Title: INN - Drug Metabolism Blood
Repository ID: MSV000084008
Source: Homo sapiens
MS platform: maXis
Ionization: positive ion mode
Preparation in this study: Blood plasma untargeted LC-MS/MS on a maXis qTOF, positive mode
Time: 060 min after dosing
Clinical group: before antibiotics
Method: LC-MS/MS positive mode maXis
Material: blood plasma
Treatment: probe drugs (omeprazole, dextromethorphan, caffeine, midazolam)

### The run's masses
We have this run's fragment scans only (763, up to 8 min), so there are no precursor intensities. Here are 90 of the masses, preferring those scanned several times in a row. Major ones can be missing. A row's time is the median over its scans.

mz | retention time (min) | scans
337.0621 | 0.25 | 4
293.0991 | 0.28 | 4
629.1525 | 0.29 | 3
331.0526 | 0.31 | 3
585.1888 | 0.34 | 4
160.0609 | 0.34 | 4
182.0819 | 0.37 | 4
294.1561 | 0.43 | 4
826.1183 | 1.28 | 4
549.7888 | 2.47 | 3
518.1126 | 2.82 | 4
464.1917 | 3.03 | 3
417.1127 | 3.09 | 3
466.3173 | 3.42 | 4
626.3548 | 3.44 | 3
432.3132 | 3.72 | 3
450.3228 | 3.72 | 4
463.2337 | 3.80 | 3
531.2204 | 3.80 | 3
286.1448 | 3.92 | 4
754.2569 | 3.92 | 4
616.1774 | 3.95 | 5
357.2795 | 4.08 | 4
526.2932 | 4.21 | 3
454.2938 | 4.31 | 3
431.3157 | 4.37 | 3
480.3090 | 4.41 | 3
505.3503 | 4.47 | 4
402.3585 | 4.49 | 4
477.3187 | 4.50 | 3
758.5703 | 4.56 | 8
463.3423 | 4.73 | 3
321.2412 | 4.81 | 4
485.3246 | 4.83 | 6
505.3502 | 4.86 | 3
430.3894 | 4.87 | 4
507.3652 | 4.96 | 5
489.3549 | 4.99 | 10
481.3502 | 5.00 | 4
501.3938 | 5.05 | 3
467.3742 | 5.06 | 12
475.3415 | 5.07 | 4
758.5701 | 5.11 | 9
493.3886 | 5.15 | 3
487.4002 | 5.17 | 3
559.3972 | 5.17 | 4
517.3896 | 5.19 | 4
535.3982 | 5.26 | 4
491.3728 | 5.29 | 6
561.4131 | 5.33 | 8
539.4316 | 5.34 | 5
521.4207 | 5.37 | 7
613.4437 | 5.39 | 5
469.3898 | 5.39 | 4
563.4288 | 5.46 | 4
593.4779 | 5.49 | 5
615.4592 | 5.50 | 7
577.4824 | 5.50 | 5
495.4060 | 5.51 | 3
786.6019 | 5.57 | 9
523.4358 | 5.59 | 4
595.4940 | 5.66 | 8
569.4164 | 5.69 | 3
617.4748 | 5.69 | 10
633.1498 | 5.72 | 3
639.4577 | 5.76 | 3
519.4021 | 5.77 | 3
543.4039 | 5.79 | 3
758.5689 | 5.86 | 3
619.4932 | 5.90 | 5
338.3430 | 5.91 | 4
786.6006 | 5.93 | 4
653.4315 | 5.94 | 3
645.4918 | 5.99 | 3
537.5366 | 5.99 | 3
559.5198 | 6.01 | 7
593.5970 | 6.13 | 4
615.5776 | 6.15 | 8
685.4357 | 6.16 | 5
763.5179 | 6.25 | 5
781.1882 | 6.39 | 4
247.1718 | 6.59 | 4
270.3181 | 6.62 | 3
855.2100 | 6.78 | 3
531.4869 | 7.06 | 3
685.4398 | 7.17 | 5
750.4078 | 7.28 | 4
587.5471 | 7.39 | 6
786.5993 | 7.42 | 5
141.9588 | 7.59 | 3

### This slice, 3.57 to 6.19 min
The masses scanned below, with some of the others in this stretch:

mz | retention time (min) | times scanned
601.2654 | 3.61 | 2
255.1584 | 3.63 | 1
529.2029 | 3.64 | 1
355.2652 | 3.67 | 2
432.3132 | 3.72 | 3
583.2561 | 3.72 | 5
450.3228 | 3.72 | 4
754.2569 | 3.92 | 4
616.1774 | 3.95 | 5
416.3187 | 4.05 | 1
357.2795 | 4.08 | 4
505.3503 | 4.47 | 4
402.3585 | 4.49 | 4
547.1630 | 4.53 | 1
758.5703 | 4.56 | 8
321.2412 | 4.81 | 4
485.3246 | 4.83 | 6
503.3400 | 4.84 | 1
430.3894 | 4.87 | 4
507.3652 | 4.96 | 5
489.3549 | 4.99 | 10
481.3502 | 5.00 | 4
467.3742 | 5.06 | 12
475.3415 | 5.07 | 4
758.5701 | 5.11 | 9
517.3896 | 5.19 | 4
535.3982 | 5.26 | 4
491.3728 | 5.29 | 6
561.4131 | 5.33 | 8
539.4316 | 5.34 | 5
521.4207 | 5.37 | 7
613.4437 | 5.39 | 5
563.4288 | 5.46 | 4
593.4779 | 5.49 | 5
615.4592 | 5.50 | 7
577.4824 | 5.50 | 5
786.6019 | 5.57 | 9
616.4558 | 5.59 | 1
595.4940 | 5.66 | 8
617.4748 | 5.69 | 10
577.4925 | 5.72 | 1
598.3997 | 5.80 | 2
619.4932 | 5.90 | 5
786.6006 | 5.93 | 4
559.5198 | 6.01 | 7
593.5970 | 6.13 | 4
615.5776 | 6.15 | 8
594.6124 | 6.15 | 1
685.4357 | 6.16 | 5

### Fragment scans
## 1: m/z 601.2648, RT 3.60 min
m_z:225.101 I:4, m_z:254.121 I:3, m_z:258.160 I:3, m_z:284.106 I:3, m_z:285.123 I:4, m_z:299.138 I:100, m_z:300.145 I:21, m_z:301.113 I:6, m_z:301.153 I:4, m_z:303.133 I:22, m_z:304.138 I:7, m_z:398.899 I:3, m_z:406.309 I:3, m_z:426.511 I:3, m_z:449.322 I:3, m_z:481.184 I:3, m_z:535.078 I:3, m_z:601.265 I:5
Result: Ion C33H37N4O7+, likely [M+H]+ of C33H36N4O7; structure open.
Peaks:
225.101 C14H13N2O+
300.145 C14H22NO6+
301.113 C11H17N4O6+
601.265 C33H37N4O7+ (precursor)

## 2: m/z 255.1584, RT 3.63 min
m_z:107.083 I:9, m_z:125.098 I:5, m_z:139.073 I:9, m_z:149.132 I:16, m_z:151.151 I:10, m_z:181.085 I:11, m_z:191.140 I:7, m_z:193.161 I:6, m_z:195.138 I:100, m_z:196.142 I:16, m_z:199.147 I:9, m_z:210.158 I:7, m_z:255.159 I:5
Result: Best ion formula, uncertain: C12H24NaO4+. This scan alone may not settle the call.
Peaks:
125.098 C8H13O+
139.073 C6H12NaO2+
181.085 C8H14NaO3+ loss of C4H10O
191.140 C11H20NaO+ loss of CH2O2 + H2O
195.138 C12H19O2+
255.159 C12H24NaO4+ (precursor)

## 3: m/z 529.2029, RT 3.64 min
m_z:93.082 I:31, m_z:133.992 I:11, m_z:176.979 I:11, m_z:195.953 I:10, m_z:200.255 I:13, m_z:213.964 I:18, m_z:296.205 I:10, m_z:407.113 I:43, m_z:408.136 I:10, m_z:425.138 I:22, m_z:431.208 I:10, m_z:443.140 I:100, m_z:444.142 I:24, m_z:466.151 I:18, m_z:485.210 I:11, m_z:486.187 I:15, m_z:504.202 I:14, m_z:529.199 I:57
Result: The ion is C26H34NaO10+. This scan alone may not settle the call.

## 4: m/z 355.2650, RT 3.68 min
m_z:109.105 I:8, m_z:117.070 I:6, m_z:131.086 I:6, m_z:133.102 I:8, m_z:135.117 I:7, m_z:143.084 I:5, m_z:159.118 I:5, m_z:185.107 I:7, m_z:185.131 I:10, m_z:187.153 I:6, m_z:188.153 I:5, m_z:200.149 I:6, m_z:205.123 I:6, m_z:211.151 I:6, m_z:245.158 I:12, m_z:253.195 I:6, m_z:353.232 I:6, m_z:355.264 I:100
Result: Best ion formula, uncertain: C24H35O2+. This scan alone may not settle the call.

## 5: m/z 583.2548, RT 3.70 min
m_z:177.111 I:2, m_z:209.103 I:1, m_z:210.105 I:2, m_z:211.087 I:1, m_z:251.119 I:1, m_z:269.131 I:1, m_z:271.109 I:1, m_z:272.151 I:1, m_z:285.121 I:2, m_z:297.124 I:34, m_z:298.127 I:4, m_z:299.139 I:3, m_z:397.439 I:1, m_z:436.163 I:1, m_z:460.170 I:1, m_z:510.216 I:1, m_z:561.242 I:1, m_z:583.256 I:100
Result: Ion C33H35N4O6+, likely [M+H]+ of C33H34N4O6; structure open.
Ranked candidates for C33H34N4O6 [M+H]+:
C=CC1=C(C)C(=O)NC1=Cc1[nH]c(Cc2[nH]c3c(c2CCC(=O)O)C(C)C2=C(C=C)C(=O)NC2=C3)c(CCC(=O)O)c1C: 14%
COc1cn2c(c(Cc3c4n(cc(OC)c3=O)-c3c(ccnc3CC(C)C)C4O)c1=O)C(=O)c1ccnc(CC(C)C)c1-2 (in silico): 5%
something else: 81%
Peaks:
211.087 C13H11N2O+
272.151 C13H22NO5+
299.139 C17H19N2O3+
583.256 C33H35N4O6+ (precursor)

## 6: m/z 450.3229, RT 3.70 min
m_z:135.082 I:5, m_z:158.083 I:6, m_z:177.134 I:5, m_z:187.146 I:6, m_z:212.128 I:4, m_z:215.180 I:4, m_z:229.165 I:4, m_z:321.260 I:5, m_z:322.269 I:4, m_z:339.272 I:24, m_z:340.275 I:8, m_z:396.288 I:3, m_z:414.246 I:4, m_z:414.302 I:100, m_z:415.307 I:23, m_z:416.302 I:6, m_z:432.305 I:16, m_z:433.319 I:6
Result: [M+H]+ of C26H43NO5: Glycoursodeoxycholic acid, CC(CCC(=O)NCC(=O)O)C1CCC2C3C(O)CC4CC(O)CCC4(C)C3CCC12C, or an isomer much like it. Class: Steroids and steroid derivatives.
Peaks:
135.082 C9H11O+
187.146 C14H19+
215.180 C16H23+
339.272 C24H35O+
414.302 C26H40NO3+ loss of 2 H2O

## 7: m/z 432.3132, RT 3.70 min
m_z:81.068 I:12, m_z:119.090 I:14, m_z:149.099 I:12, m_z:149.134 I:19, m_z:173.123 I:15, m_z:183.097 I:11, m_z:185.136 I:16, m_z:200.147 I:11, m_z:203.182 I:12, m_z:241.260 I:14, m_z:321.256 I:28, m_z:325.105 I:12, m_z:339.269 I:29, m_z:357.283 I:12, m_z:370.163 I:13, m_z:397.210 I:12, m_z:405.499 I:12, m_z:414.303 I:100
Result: Elutes with scan 6, and together they fit one molecule, C26H43NO5, as [M+H]+ there and [M+H-H2O]+ here. So this ion is probably C26H42NO4+.
Peaks:
81.068 C6H9+
149.134 C11H17+
321.256 C24H33+
339.269 C24H35O+ loss of C2H7NO3
357.283 C24H37O2+ loss of C2H5NO2
414.303 C26H40NO3+ loss of H2O

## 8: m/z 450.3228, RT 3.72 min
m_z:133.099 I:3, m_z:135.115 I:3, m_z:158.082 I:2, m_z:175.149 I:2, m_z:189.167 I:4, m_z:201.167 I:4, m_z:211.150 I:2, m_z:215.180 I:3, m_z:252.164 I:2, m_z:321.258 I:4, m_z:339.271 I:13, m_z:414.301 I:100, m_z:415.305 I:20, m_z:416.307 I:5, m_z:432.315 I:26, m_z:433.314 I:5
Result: Putatively Glycoursodeoxycholic acid (C26H43NO5, [M+H]+): CC(CCC(=O)NCC(=O)O)C1CCC2C3C(O)CC4CC(O)CCC4(C)C3CCC12C The spectrum does not separate it from Glycohyodeoxycholic acid (CC(CCC(=O)NCC(=O)O)C1CCC2C3CC(O)C4CC(O)CCC4(C)C3CCC12C).
Peaks:
135.115 C10H15+
158.082 C7H12NO3+
175.149 C13H19+
211.150 C16H19+
215.180 C16H23+
321.258 C24H33+
339.271 C24H35O+
414.301 C26H40NO3+ loss of 2 H2O
432.315 C26H42NO4+ loss of H2O

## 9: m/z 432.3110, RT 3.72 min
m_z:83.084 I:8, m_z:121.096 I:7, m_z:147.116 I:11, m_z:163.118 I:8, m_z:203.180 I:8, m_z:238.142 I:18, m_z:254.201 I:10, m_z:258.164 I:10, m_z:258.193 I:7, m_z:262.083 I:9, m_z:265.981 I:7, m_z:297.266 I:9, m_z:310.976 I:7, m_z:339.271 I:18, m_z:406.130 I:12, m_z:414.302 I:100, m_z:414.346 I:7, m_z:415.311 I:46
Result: Comes out with scan 6, and together they fit one molecule, C26H43NO5, as [M+H]+ there and [M+H-H2O]+ here. That would make the ion C26H42NO4+.
Peaks:
83.084 C6H11+
147.116 C11H15+
203.180 C15H23+
238.142 C13H20NO3+
339.271 C24H35O+ loss of C2H7NO3
414.302 C26H40NO3+ loss of H2O

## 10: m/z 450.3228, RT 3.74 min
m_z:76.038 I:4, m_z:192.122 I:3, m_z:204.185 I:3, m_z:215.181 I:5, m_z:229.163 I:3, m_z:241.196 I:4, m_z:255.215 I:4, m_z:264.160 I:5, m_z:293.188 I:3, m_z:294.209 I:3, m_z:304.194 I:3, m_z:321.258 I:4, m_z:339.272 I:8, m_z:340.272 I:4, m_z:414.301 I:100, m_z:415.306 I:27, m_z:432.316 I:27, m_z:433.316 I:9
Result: [M+H]+ of C26H43NO5. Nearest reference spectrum Glycoursodeoxycholic acid, CC(CCC(=O)NCC(=O)O)C1CCC2C3C(O)CC4CC(O)CCC4(C)C3CCC12C; the fit is partial, so an isomer is as likely. Could also be Glycohyodeoxycholic acid (CC(CCC(=O)NCC(=O)O)C1CCC2C3CC(O)C4CC(O)CCC4(C)C3CCC12C).
Peaks:
76.038 C2H6NO2+
215.181 C16H23+
321.258 C24H33+
339.272 C24H35O+
414.301 C26H40NO3+ loss of 2 H2O

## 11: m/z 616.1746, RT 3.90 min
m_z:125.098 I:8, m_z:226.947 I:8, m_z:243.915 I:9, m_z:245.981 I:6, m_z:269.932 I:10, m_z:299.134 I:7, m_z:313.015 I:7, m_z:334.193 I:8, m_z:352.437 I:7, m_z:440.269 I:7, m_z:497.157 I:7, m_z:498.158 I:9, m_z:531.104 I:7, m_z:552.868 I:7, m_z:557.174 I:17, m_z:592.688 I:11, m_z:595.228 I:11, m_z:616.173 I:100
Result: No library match. No confident formula. Small ions: 125.098 C8H13O+.

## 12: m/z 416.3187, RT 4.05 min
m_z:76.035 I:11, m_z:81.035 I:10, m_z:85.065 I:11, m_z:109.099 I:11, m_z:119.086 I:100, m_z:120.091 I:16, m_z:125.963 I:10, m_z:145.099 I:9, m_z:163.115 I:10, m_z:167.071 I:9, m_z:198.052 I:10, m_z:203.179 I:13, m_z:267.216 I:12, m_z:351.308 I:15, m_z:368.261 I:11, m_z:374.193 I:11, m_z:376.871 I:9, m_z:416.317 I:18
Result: Best ion formula, uncertain: C26H42NO3+.
Peaks:
81.035 C5H5O+
85.065 C5H9O+
119.086 C9H11+
167.071 C9H11O3+
203.179 C15H23+
368.261 C24H34NO2+
416.317 C26H42NO3+ (precursor)

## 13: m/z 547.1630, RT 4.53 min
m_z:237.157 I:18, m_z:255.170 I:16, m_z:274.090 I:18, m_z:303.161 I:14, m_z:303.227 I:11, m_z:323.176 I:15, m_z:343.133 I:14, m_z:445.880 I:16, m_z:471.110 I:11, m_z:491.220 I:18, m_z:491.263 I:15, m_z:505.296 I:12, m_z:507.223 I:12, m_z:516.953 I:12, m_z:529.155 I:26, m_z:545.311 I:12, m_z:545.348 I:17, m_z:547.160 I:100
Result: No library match. No confident formula. Mass differences fit H2O to 529.155.

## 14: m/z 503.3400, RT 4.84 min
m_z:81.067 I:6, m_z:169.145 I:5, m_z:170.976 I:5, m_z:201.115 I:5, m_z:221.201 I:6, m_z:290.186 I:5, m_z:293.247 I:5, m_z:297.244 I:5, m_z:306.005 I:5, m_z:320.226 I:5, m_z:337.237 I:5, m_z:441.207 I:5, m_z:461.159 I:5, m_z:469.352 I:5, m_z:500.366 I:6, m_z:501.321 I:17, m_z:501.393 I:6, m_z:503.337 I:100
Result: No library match. No confident formula. Mass differences fit H2S to 469.352.

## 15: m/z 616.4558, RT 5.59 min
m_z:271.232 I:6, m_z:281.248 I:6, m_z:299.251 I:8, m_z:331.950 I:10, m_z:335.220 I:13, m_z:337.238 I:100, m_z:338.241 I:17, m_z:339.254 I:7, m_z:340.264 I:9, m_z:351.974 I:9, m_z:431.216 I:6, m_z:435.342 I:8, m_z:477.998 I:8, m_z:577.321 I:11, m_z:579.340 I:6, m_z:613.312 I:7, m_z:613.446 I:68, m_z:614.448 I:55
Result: Best ion formula, uncertain: C36H64NaO6+. The selected precursor is its M+1 isotope peak.

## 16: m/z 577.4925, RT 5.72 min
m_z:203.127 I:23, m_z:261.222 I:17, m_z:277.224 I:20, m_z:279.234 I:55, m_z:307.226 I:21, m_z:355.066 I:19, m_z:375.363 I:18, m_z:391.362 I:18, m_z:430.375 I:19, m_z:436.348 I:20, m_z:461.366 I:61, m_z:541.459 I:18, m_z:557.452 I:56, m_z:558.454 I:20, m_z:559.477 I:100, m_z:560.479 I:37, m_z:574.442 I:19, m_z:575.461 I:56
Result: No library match. No confident formula. Mass differences fit H2O to 559.477.

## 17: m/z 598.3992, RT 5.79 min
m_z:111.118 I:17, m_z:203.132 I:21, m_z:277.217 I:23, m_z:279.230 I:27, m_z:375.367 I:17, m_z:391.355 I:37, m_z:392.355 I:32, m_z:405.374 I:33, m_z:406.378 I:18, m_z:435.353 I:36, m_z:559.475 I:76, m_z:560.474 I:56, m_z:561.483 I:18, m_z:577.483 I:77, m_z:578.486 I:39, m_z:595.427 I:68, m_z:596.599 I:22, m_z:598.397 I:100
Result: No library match. No confident formula. Small ions: 111.118 C8H15+.

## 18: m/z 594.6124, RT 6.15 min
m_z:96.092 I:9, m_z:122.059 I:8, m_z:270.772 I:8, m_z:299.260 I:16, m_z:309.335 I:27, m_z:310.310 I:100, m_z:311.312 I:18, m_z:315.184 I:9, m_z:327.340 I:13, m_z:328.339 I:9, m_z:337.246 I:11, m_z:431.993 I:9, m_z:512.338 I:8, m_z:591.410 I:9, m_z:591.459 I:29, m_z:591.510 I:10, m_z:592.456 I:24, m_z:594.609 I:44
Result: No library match. Tentative formulas, best first: C39H80NO2+ 0.11.

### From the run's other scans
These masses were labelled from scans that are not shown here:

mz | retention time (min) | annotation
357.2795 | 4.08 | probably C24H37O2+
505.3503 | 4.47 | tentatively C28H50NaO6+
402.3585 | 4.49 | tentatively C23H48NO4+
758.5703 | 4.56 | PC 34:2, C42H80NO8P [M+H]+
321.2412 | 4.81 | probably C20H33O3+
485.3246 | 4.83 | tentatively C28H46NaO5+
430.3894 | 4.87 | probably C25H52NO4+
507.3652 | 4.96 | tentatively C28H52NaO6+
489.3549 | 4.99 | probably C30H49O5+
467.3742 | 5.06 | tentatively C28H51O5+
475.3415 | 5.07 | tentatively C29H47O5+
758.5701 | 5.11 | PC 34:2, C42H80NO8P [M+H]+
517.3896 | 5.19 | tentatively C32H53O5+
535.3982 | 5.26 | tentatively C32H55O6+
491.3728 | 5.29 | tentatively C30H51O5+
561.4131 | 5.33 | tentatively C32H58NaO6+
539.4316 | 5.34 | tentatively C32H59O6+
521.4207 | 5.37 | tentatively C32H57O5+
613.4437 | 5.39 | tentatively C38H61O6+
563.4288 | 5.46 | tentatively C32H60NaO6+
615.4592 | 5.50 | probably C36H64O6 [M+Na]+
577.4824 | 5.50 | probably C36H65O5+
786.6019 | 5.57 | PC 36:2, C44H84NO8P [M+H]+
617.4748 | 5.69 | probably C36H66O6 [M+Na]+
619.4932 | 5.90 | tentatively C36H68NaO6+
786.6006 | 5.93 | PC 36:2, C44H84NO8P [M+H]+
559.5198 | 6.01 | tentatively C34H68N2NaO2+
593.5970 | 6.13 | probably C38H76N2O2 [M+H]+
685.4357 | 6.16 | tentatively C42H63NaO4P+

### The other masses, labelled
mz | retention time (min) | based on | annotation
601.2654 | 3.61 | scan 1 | probably C33H36N4O7 [M+H]+
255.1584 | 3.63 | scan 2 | tentatively C12H24NaO4+
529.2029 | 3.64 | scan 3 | probably C26H34NaO10+
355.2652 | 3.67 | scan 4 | tentatively C24H35O2+
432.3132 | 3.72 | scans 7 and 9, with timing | probably [M+H-H2O]+ of the molecule that gives 450.3228 (Glycoursodeoxycholic acid or an isomer)
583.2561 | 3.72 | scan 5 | probably C33H34N4O6 [M+H]+
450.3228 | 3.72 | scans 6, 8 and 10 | Glycoursodeoxycholic acid or an isomer, C26H43NO5 [M+H]+
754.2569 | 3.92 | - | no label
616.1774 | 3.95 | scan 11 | no label
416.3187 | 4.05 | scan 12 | tentatively C26H42NO3+
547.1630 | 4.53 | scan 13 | no label
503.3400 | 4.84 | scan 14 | no label
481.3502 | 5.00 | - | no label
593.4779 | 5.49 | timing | probably [M+H]+ of the molecule that gives 615.4592 (C36H64O6)
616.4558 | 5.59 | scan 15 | perhaps an isotope peak of C36H64NaO6+
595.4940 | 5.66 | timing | probably [M+H]+ of the molecule that gives 617.4748 (C36H66O6)
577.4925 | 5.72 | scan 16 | no label
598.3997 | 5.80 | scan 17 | no label
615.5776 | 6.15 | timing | probably [M+Na]+ of the molecule that gives 593.5970 (C38H76N2O2)
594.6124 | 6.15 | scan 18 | no label

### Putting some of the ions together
- At 3.72 min, 2 masses probably come from one molecule, Glycoursodeoxycholic acid or an isomer (C26H43NO5): 450.3228 [M+H]+ and 432.3132 [M+H-H2O]+.
- At 5.50 min, 2 masses probably come from one molecule, C36H64O6: 615.4592 [M+Na]+ and 593.4779 [M+H]+.
- At 5.69 min, 2 masses probably come from one molecule, C36H66O6: 617.4748 [M+Na]+ and 595.4940 [M+H]+.
- At 6.13 min, 2 masses probably come from one molecule, C38H76N2O2: 593.5970 [M+H]+ and 615.5776 [M+Na]+.